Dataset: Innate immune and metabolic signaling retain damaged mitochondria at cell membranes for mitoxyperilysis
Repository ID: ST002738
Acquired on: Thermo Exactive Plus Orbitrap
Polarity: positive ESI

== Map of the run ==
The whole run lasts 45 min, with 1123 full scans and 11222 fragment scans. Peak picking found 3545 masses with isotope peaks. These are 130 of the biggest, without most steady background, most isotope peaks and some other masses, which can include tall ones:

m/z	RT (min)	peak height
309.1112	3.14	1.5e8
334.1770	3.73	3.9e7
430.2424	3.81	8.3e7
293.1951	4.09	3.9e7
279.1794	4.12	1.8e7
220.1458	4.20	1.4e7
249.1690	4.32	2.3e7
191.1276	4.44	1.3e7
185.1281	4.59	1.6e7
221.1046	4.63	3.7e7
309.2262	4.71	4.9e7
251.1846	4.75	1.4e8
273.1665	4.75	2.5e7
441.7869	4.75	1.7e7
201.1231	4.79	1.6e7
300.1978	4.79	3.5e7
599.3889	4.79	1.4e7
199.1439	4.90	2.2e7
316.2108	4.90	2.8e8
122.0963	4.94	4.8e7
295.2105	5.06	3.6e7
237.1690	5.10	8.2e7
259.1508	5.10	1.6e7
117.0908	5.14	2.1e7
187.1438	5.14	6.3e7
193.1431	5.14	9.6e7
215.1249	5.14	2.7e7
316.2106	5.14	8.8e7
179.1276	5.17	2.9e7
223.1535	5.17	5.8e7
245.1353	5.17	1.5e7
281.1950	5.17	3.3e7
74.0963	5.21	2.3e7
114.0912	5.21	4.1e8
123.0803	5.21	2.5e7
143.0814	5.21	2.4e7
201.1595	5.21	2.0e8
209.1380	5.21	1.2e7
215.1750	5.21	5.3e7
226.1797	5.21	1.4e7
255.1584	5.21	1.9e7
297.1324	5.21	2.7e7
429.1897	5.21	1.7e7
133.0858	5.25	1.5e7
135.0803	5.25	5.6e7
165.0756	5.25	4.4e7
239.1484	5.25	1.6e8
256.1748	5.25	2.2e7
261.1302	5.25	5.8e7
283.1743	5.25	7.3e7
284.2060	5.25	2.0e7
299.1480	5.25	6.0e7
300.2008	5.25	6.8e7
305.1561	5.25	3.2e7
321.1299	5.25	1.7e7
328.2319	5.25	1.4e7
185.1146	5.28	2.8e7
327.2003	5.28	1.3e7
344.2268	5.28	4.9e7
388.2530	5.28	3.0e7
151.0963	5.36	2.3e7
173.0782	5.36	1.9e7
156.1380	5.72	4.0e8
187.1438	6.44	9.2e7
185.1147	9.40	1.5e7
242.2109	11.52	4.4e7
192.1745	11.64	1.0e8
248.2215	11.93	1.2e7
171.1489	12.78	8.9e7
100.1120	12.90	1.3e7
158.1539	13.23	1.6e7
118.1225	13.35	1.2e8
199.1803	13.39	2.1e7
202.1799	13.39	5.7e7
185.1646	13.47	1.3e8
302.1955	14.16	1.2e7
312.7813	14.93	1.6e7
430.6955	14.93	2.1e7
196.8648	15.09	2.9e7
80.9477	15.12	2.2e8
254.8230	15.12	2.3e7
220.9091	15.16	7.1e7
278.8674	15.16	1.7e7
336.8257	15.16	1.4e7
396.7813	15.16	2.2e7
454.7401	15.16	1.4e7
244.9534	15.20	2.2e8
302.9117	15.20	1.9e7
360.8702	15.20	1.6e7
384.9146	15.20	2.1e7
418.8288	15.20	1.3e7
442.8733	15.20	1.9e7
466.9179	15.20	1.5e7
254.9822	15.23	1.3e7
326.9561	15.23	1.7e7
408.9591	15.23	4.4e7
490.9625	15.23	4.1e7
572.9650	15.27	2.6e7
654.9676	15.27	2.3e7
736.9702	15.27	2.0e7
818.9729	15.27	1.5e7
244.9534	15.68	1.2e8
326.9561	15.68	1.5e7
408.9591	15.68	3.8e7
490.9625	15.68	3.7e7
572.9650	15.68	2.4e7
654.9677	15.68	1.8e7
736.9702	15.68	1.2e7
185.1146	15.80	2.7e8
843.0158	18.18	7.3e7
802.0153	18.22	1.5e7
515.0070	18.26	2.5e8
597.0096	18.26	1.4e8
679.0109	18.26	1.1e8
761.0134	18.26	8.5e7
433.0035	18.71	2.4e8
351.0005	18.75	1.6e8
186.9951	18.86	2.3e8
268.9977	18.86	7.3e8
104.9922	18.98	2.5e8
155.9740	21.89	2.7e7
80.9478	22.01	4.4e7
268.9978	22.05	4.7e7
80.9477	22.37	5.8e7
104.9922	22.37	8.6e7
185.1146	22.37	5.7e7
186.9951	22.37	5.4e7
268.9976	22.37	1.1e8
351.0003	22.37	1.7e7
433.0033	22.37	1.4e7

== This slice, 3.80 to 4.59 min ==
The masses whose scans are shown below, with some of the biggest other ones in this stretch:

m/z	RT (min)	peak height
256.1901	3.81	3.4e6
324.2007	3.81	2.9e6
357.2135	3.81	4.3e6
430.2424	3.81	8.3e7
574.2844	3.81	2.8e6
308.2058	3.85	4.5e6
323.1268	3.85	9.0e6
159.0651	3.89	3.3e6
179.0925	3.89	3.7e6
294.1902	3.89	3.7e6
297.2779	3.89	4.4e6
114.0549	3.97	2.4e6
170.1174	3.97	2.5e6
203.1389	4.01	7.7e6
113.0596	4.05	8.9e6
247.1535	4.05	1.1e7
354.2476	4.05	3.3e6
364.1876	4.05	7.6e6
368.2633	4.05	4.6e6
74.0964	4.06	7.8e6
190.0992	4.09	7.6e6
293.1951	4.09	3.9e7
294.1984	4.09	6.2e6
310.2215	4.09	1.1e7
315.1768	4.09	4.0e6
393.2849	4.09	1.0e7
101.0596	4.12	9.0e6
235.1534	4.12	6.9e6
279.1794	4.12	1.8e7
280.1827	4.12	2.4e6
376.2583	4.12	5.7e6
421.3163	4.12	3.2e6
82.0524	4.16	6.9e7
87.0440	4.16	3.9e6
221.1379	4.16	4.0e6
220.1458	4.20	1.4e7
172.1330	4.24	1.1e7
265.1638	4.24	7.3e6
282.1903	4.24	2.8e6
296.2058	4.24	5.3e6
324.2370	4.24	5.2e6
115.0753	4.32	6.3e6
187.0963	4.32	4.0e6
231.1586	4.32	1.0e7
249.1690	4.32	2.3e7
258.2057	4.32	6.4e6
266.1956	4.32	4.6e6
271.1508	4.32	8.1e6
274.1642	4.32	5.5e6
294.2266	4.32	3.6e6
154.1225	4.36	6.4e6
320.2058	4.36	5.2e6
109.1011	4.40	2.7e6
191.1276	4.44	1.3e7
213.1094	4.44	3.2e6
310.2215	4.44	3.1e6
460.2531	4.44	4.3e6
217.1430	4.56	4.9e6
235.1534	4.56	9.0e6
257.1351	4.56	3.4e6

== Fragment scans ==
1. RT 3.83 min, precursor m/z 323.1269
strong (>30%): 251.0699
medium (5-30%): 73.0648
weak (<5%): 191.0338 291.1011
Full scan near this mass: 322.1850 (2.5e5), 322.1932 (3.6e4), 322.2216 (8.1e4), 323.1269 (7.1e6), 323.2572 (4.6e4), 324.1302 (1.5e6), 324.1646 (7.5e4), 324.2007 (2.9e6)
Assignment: [M+H]+, C20H18O4, c1ccc2c3c(c(=O)oc2c1)C(c1ccccc1)CC(C)(OC)O3, Pyranocoumarin [level 2]. Compound class: Coumarins and derivatives.
Peaks:
291.1011 C19H15O3+
251.0699 C16H11O3+
191.0338 C10H7O4+
73.0648 C4H9O+

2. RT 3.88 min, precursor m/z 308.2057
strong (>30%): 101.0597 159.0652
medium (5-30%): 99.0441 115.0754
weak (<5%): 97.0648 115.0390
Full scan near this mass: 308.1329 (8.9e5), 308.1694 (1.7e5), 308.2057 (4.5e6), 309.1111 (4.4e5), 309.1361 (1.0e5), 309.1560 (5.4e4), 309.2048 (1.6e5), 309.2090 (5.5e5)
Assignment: The ion is C14H30NO6+. (p = 0.97).
Peaks:
159.0652 C7H11O4+
115.0754 C6H11O2+
101.0597 C5H9O2+
99.0441 C5H7O2+

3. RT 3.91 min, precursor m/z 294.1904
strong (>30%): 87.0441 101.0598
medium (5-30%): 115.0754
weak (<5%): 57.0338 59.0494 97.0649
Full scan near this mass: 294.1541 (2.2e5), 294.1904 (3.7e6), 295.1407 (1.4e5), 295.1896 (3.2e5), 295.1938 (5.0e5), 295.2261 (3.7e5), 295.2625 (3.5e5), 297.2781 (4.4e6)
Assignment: The ion is C13H28NO6+. (p = 0.98).
Peaks:
115.0754 C6H11O2+
101.0598 C5H9O2+
97.0649 C6H9O+
87.0441 C4H7O2+

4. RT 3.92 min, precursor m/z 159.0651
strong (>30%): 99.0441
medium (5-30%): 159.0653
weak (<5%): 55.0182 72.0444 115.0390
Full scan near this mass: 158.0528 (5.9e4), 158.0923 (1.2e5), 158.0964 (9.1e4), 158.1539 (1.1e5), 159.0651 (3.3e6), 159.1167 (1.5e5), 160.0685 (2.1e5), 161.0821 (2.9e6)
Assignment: Best ion formula, uncertain: C7H11O4+. (p = 0.53).
Peaks:
159.0653 C7H11O4+ (precursor)
99.0441 C5H7O2+

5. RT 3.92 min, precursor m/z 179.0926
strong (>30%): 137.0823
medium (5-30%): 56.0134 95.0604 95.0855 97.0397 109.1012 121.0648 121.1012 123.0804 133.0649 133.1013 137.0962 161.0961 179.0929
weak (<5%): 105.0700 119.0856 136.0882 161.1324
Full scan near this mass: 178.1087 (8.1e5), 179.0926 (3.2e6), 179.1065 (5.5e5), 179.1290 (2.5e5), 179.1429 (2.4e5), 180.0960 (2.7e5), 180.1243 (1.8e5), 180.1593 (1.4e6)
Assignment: Best ion formula, uncertain: C8H11N4O+. (p = 0.86).
Peaks:
179.0929 C8H11N4O+ (precursor)
137.0823 C6H9N4+
97.0397 C4H5N2O+
95.0604 C5H7N2+
56.0134 C2H2NO+

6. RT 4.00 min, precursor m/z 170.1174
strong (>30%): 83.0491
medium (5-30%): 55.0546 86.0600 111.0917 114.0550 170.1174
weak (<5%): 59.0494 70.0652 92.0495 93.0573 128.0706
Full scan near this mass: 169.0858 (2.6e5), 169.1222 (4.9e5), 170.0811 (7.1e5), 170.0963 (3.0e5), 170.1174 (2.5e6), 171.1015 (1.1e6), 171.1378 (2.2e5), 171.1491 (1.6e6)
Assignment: Ion C9H16NO2+, likely [M+H]+ of C9H15NO2; structure open. (p = 0.77).
Peaks:
170.1174 C9H16NO2+ (precursor)
114.0550 C5H8NO2+
86.0600 C4H8NO+
83.0491 C5H7O+
59.0494 C3H7O+
55.0546 C4H7+

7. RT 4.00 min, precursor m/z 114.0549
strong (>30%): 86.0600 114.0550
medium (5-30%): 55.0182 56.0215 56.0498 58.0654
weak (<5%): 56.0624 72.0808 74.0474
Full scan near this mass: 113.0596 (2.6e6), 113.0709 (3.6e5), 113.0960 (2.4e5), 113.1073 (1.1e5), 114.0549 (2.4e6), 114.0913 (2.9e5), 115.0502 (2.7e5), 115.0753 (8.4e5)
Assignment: The ion is C5H8NO2+. (p = 1.00).
Peaks:
114.0550 C5H8NO2+ (precursor)
86.0600 C4H8NO+
58.0654 C3H8N+
56.0498 C3H6N+
55.0182 C3H3O+

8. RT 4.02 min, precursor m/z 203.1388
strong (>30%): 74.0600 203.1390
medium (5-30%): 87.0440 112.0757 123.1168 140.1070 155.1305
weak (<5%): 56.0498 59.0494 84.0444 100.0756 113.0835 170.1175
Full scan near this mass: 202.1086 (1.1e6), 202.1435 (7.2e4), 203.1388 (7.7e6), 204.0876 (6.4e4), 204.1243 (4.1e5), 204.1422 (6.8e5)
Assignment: Best ion formula, uncertain: C9H19N2O3+. (p = 0.68).
Peaks:
203.1390 C9H19N2O3+ (precursor)
140.1070 C8H14NO+
112.0757 C6H10NO+
87.0440 C4H7O2+
74.0600 C3H8NO+
56.0498 C3H6N+

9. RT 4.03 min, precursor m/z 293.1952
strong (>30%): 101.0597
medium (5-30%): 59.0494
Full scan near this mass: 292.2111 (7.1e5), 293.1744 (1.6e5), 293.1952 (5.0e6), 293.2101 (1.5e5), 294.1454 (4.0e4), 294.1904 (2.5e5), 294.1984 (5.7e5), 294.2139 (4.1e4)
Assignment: Ion C14H29O6+, likely [M+H]+ of C14H28O6; structure open. (p = 0.99).
Peaks:
101.0597 C5H9O2+
59.0494 C3H7O+

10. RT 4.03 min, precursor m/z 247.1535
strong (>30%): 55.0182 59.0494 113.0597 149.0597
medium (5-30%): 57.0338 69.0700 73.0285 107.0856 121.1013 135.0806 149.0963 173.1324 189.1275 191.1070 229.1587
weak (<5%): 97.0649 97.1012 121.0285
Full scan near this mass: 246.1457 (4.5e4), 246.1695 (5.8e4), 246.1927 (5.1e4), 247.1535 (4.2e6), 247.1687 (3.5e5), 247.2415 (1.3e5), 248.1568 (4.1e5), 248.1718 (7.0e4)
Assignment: Ion C12H23O5+, likely [M+H]+ of C12H22O5; structure open. (p = 0.98).
Peaks:
149.0963 C10H13O+
149.0597 C9H9O2+
135.0806 C9H11O+
121.1013 C9H13+
121.0285 C7H5O2+
113.0597 C6H9O2+
107.0856 C8H11+
97.1012 C7H13+
97.0649 C6H9O+
73.0285 C3H5O2+
69.0700 C5H9+
59.0494 C3H7O+
57.0338 C3H5O+
55.0182 C3H3O+

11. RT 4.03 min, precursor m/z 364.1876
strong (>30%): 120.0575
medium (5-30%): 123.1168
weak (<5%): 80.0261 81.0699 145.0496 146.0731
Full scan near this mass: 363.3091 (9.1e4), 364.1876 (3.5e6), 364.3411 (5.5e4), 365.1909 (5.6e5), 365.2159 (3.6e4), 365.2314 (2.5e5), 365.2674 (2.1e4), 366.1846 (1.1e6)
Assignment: Ion C17H31ClNO5+, likely [M+H]+ of C17H30ClNO5; structure open. (p = 0.77).
Peaks:
123.1168 C9H15+
120.0575 C5H11ClN+
81.0699 C6H9+
Structure candidates for C17H30ClNO5 [M+H]+, most likely first:
CC1(C)CC(OC(=O)CCC(=O)OCCO)CC(C)(C)N1CCCl (in silico) 0.18
none of these 0.82

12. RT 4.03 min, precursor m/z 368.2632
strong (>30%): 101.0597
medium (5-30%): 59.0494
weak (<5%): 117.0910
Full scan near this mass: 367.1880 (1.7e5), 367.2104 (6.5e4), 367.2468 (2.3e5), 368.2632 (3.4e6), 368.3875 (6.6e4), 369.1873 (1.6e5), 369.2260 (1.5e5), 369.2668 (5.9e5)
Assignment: Ion C17H38NO7+, likely [M+NH4]+ of C17H34O7; structure open. (p = 0.97).
Peaks:
101.0597 C5H9O2+
59.0494 C3H7O+
Structure candidates for C17H34O7 [M+NH4]+, most likely first:
CC(=O)OCC(C)OCC(C)OCC(C)OCC(C)OCC(C)O (in silico) 0.08
CC(=O)OCCCOCCCOCCCOCCCOCCCO (in silico) 0.05
CC(=O)OC(C)COC(C)COC(C)COC(C)COC(C)CO (in silico) 0.03
none of these 0.84

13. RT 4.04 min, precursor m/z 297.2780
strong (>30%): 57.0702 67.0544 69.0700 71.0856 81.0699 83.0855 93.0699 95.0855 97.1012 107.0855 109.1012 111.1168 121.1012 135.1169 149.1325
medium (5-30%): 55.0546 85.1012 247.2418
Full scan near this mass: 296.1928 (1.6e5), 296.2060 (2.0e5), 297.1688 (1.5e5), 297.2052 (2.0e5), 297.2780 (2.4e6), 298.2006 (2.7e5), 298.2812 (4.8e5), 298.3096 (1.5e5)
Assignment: A weak lead: FA 18:1 methyl ester, C19H36O2, [M+H]+. (p = 0.65).
Peaks:
247.2418 C18H31+
149.1325 C11H17+
135.1169 C10H15+
121.1012 C9H13+
111.1168 C8H15+
109.1012 C8H13+
107.0855 C8H11+
97.1012 C7H13+
95.0855 C7H11+
93.0699 C7H9+
85.1012 C6H13+
83.0855 C6H11+
81.0699 C6H9+
71.0856 C5H11+
69.0700 C5H9+
67.0544 C5H7+
57.0702 C4H9+
55.0546 C4H7+

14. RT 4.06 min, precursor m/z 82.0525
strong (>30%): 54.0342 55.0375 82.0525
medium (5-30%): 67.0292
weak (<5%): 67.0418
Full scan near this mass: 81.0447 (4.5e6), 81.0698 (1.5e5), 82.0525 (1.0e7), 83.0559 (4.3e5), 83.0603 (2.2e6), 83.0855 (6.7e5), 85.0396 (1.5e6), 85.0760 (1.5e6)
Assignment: Low-mass fragments fit 67.0292 C3H3N2+, 54.0342 C3H4N+.

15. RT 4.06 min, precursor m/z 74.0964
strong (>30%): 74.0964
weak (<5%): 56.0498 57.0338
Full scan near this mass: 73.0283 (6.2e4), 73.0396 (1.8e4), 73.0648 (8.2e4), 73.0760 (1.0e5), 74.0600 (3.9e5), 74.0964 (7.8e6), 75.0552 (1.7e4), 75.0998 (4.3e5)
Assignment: The ion is C4H12N+.

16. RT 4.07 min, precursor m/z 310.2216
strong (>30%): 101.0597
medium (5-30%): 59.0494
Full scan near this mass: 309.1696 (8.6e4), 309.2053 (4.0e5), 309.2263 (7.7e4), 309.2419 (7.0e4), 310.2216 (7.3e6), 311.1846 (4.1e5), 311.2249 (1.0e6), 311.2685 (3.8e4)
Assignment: Appears at about the same time as scan 9, and together they fit one molecule, C14H28O6, as [M+H]+ there and [M+NH4]+ here. The ion is then C14H32NO6+.
Peaks:
101.0597 C5H9O2+
59.0494 C3H7O+

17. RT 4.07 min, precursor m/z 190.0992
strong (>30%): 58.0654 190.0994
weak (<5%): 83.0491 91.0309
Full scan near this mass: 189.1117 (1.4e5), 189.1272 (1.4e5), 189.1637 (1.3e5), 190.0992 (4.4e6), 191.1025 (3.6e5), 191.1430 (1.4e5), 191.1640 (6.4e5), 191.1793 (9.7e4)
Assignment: Low-mass fragments fit 58.0654 C3H8N+. Tentative formulas, best first: C9H17ClNO+ 0.12.

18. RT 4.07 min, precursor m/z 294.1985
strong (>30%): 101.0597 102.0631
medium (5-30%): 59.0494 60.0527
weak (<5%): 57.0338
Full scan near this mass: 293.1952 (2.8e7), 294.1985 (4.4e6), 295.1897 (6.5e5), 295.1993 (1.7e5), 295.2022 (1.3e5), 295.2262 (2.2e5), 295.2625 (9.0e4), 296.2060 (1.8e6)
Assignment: Ion C14H29O6+, likely [M+H]+ of C14H28O6; structure open. What was isolated is the M+1 isotope of that ion. (p = 0.92)

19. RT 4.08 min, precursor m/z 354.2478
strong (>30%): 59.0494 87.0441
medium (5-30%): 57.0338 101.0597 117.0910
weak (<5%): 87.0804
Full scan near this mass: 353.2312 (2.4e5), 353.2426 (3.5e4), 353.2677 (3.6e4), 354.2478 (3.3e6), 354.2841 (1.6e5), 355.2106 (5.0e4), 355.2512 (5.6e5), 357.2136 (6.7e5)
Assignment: Ion C16H36NO7+, likely [M+NH4]+ of C16H32O7; structure open. (p = 0.83).
Peaks:
117.0910 C6H13O2+
101.0597 C5H9O2+
87.0441 C4H7O2+
59.0494 C3H7O+
57.0338 C3H5O+

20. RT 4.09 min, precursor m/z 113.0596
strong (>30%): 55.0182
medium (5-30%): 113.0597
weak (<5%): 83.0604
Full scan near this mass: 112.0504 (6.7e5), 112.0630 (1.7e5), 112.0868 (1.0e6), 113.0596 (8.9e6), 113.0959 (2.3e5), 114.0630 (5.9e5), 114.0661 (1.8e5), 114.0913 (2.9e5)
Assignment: Comes out with scan 10, which has this ion among its fragments, so it may be a piece broken off in the ion source. From this scan alone: The ion is C6H9O2+. (p = 0.99).
Peaks:
113.0597 C6H9O2+ (precursor)
55.0182 C3H3O+

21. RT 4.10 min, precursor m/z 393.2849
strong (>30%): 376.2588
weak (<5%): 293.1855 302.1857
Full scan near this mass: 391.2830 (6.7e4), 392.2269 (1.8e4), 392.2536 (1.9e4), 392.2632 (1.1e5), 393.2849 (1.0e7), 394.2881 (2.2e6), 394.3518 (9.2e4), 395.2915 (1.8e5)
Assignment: Best ion formula, uncertain: C21H37N4O3+. (p = 0.68).
Peaks:
376.2588 C21H34N3O3+
Structure candidates for C21H33N3O3 [M+NH4]+, most likely first:
CC(C)(C)C(=O)Nc1cc(NC(=O)C(C)(C)C)cc(NC(=O)C(C)(C)C)c1 0.50
none of these 0.50

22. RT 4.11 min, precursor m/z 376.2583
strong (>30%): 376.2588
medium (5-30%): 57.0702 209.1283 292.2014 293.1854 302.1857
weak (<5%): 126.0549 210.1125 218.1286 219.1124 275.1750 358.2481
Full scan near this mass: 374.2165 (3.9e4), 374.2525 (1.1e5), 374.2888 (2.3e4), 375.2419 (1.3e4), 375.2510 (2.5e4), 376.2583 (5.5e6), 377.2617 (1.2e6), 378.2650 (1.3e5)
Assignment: The ion is C21H34N3O3+. (p = 0.93). Class: Benzene and substituted derivatives.
Peaks:
376.2588 C21H34N3O3+ (precursor)
358.2481 C21H32N3O2+
302.1857 C17H24N3O2+
293.1854 C16H25N2O3+
292.2014 C16H26N3O2+
275.1750 C16H23N2O2+
219.1124 C12H15N2O2+
218.1286 C12H16N3O+
210.1125 C11H16NO3+
209.1283 C11H17N2O2+
57.0702 C4H9+

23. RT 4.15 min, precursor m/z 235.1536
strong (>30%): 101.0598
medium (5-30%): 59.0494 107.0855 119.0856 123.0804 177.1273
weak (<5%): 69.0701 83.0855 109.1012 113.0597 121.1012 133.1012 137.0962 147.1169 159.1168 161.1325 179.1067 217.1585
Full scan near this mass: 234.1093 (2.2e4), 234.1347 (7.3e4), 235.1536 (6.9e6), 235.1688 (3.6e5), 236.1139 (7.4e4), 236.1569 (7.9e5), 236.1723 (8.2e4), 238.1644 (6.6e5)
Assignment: Ion C11H23O5+, likely [M+H]+ of C11H22O5; structure open. (p = 0.91).
Peaks:
133.1012 C10H13+
123.0804 C8H11O+
119.0856 C9H11+
107.0855 C8H11+
101.0598 C5H9O2+
59.0494 C3H7O+

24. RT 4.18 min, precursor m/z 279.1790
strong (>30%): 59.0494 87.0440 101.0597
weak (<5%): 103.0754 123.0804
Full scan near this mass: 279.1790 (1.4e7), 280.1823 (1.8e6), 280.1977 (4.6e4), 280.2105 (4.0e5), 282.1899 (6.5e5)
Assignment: Ion C13H27O6+, likely [M+H]+ of C13H26O6; structure open. (p = 0.82).
Peaks:
101.0597 C5H9O2+
87.0440 C4H7O2+
59.0494 C3H7O+

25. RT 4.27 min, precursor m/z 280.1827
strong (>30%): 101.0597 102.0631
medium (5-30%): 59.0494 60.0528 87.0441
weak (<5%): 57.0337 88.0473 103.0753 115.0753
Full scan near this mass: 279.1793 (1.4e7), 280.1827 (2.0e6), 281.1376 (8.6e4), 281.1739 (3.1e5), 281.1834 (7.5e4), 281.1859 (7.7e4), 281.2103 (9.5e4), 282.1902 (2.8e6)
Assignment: Ion C13H27O6+, likely [M+H]+ of C13H26O6; structure open. What was isolated is the M+1 isotope of that ion. (p = 0.77)

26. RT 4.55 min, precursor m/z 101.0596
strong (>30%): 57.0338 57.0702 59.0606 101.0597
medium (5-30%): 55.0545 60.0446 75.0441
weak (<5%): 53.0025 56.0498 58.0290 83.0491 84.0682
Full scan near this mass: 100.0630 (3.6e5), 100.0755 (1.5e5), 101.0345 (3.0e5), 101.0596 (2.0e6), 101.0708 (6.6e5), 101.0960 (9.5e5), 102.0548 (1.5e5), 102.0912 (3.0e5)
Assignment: This mass peaks at the same time as that of scan 9, whose fragments include this mass, so it may be a piece broken off in the ion source. Without that clue: Ion C5H9O2+, likely [M+H]+ of C5H8O2; structure open. (p = 0.97).
Peaks:
101.0597 C5H9O2+ (precursor)
75.0441 C3H7O2+
57.0702 C4H9+
57.0338 C3H5O+
55.0545 C4H7+

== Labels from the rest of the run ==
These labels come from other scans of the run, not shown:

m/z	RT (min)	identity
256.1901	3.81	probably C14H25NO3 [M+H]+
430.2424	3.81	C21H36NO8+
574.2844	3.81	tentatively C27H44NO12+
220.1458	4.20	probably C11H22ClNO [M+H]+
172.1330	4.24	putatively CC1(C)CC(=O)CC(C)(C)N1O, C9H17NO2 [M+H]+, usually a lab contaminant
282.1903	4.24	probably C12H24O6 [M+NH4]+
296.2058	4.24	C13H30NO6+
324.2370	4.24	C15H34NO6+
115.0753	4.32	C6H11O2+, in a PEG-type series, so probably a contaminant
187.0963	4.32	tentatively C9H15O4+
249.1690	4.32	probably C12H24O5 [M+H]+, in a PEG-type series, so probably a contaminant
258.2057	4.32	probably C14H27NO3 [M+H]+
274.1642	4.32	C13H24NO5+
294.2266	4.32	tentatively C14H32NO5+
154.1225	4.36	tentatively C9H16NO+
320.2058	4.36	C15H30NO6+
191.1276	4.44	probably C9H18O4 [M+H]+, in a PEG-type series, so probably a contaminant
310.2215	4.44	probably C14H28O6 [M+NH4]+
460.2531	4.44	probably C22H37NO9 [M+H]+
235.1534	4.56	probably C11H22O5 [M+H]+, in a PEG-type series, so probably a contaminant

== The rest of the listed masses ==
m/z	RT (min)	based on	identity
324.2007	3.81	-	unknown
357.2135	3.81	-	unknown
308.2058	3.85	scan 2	C14H30NO6+
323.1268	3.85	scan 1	putatively Pyranocoumarin, C20H18O4 [M+H]+
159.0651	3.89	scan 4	tentatively C7H11O4+
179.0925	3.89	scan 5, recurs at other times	tentatively C8H11N4O+ (perhaps background, or a peak's tail)
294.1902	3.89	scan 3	C13H28NO6+
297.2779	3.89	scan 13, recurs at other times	tentatively FA 18:1 methyl ester, C19H36O2 [M+H]+ (perhaps background, or a peak's tail)
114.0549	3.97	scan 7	C5H8NO2+
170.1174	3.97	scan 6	probably C9H15NO2 [M+H]+, in a PEG-type series, so probably a contaminant
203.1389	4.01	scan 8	tentatively C9H19N2O3+
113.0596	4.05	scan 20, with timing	C6H9O2+, probably an in-source fragment of the molecule that gives 247.1535 (C12H22O5), in a PEG-type series, so probably a contaminant
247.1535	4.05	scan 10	probably C12H22O5 [M+H]+, in a PEG-type series, so probably a contaminant
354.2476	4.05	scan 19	probably C16H32O7 [M+NH4]+
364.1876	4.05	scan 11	probably C17H30ClNO5 [M+H]+
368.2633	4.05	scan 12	probably C17H34O7 [M+NH4]+
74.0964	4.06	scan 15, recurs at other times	probably C4H12N+ (perhaps background, or a peak's tail)
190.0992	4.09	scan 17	unknown
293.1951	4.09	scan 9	probably C14H28O6 [M+H]+, in a PEG-type series, so probably a contaminant
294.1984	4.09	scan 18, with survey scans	probably an isotope peak of 293.1951
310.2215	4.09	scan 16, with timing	probably [M+NH4]+ of the molecule that gives 293.1951 (C14H28O6), in a PEG-type series, so probably a contaminant
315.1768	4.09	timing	probably [M+Na]+ of the molecule that gives 293.1951 (C14H28O6), in a PEG-type series, so probably a contaminant
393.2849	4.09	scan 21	tentatively C21H37N4O3+
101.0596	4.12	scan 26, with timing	C5H9O2+, probably an in-source fragment of the molecule that gives 293.1951 (C14H28O6), in a PEG-type series, so probably a contaminant
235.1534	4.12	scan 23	probably C11H22O5 [M+H]+, in a PEG-type series, so probably a contaminant
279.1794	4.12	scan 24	probably C13H26O6 [M+H]+, in a PEG-type series, so probably a contaminant
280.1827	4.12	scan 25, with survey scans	probably an isotope peak of 279.1794
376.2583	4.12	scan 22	C21H34N3O3+
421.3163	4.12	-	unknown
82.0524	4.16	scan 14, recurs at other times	unknown (perhaps background, or a peak's tail)
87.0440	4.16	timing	probably an in-source fragment of the molecule that gives 279.1794 (C13H26O6), in a PEG-type series, so probably a contaminant
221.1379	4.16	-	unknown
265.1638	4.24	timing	probably [M+H]+ of the molecule that gives 282.1903 (C12H24O6)
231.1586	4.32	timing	probably [M+H-H2O]+ of the molecule that gives 249.1690 (C12H24O5), in a PEG-type series, so probably a contaminant
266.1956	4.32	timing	probably [M+NH4]+ of the molecule that gives 249.1690 (C12H24O5), in a PEG-type series, so probably a contaminant
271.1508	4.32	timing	probably [M+Na]+ of the molecule that gives 249.1690 (C12H24O5), in a PEG-type series, so probably a contaminant
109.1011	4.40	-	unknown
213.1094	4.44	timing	probably [M+Na]+ of the molecule that gives 191.1276 (C9H18O4), in a PEG-type series, so probably a contaminant
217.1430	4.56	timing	probably [M+H-H2O]+ of the molecule that gives 235.1534 (C11H22O5), in a PEG-type series, so probably a contaminant
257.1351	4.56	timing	probably [M+Na]+ of the molecule that gives 235.1534 (C11H22O5), in a PEG-type series, so probably a contaminant

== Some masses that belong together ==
- At 4.05 min, 2 masses probably come from one molecule, C12H22O5, in a PEG-type series, so probably a contaminant: 247.1535 [M+H]+ and 113.0596 fragment.
- At 4.09 min, 4 masses probably come from one molecule, C14H28O6, in a PEG-type series, so probably a contaminant: 293.1951 [M+H]+, 315.1768 [M+Na]+, 310.2215 [M+NH4]+ and 101.0596 fragment.
- At 4.12 min, 2 masses probably come from one molecule, C13H26O6, in a PEG-type series, so probably a contaminant: 279.1794 [M+H]+ and 87.0440 fragment.
- At 4.24 min, 2 masses probably come from one molecule, C12H24O6: 282.1903 [M+NH4]+ and 265.1638 [M+H]+.
- At 4.32 min, 4 masses probably come from one molecule, C12H24O5, in a PEG-type series, so probably a contaminant: 249.1690 [M+H]+, 271.1508 [M+Na]+, 266.1956 [M+NH4]+ and 231.1586 [M+H-H2O]+.
- At 4.44 min, 2 masses probably come from one molecule, C9H18O4, in a PEG-type series, so probably a contaminant: 191.1276 [M+H]+ and 213.1094 [M+Na]+.
- At 4.56 min, 3 masses probably come from one molecule, C11H22O5, in a PEG-type series, so probably a contaminant: 235.1534 [M+H]+, 257.1351 [M+Na]+ and 217.1430 [M+H-H2O]+.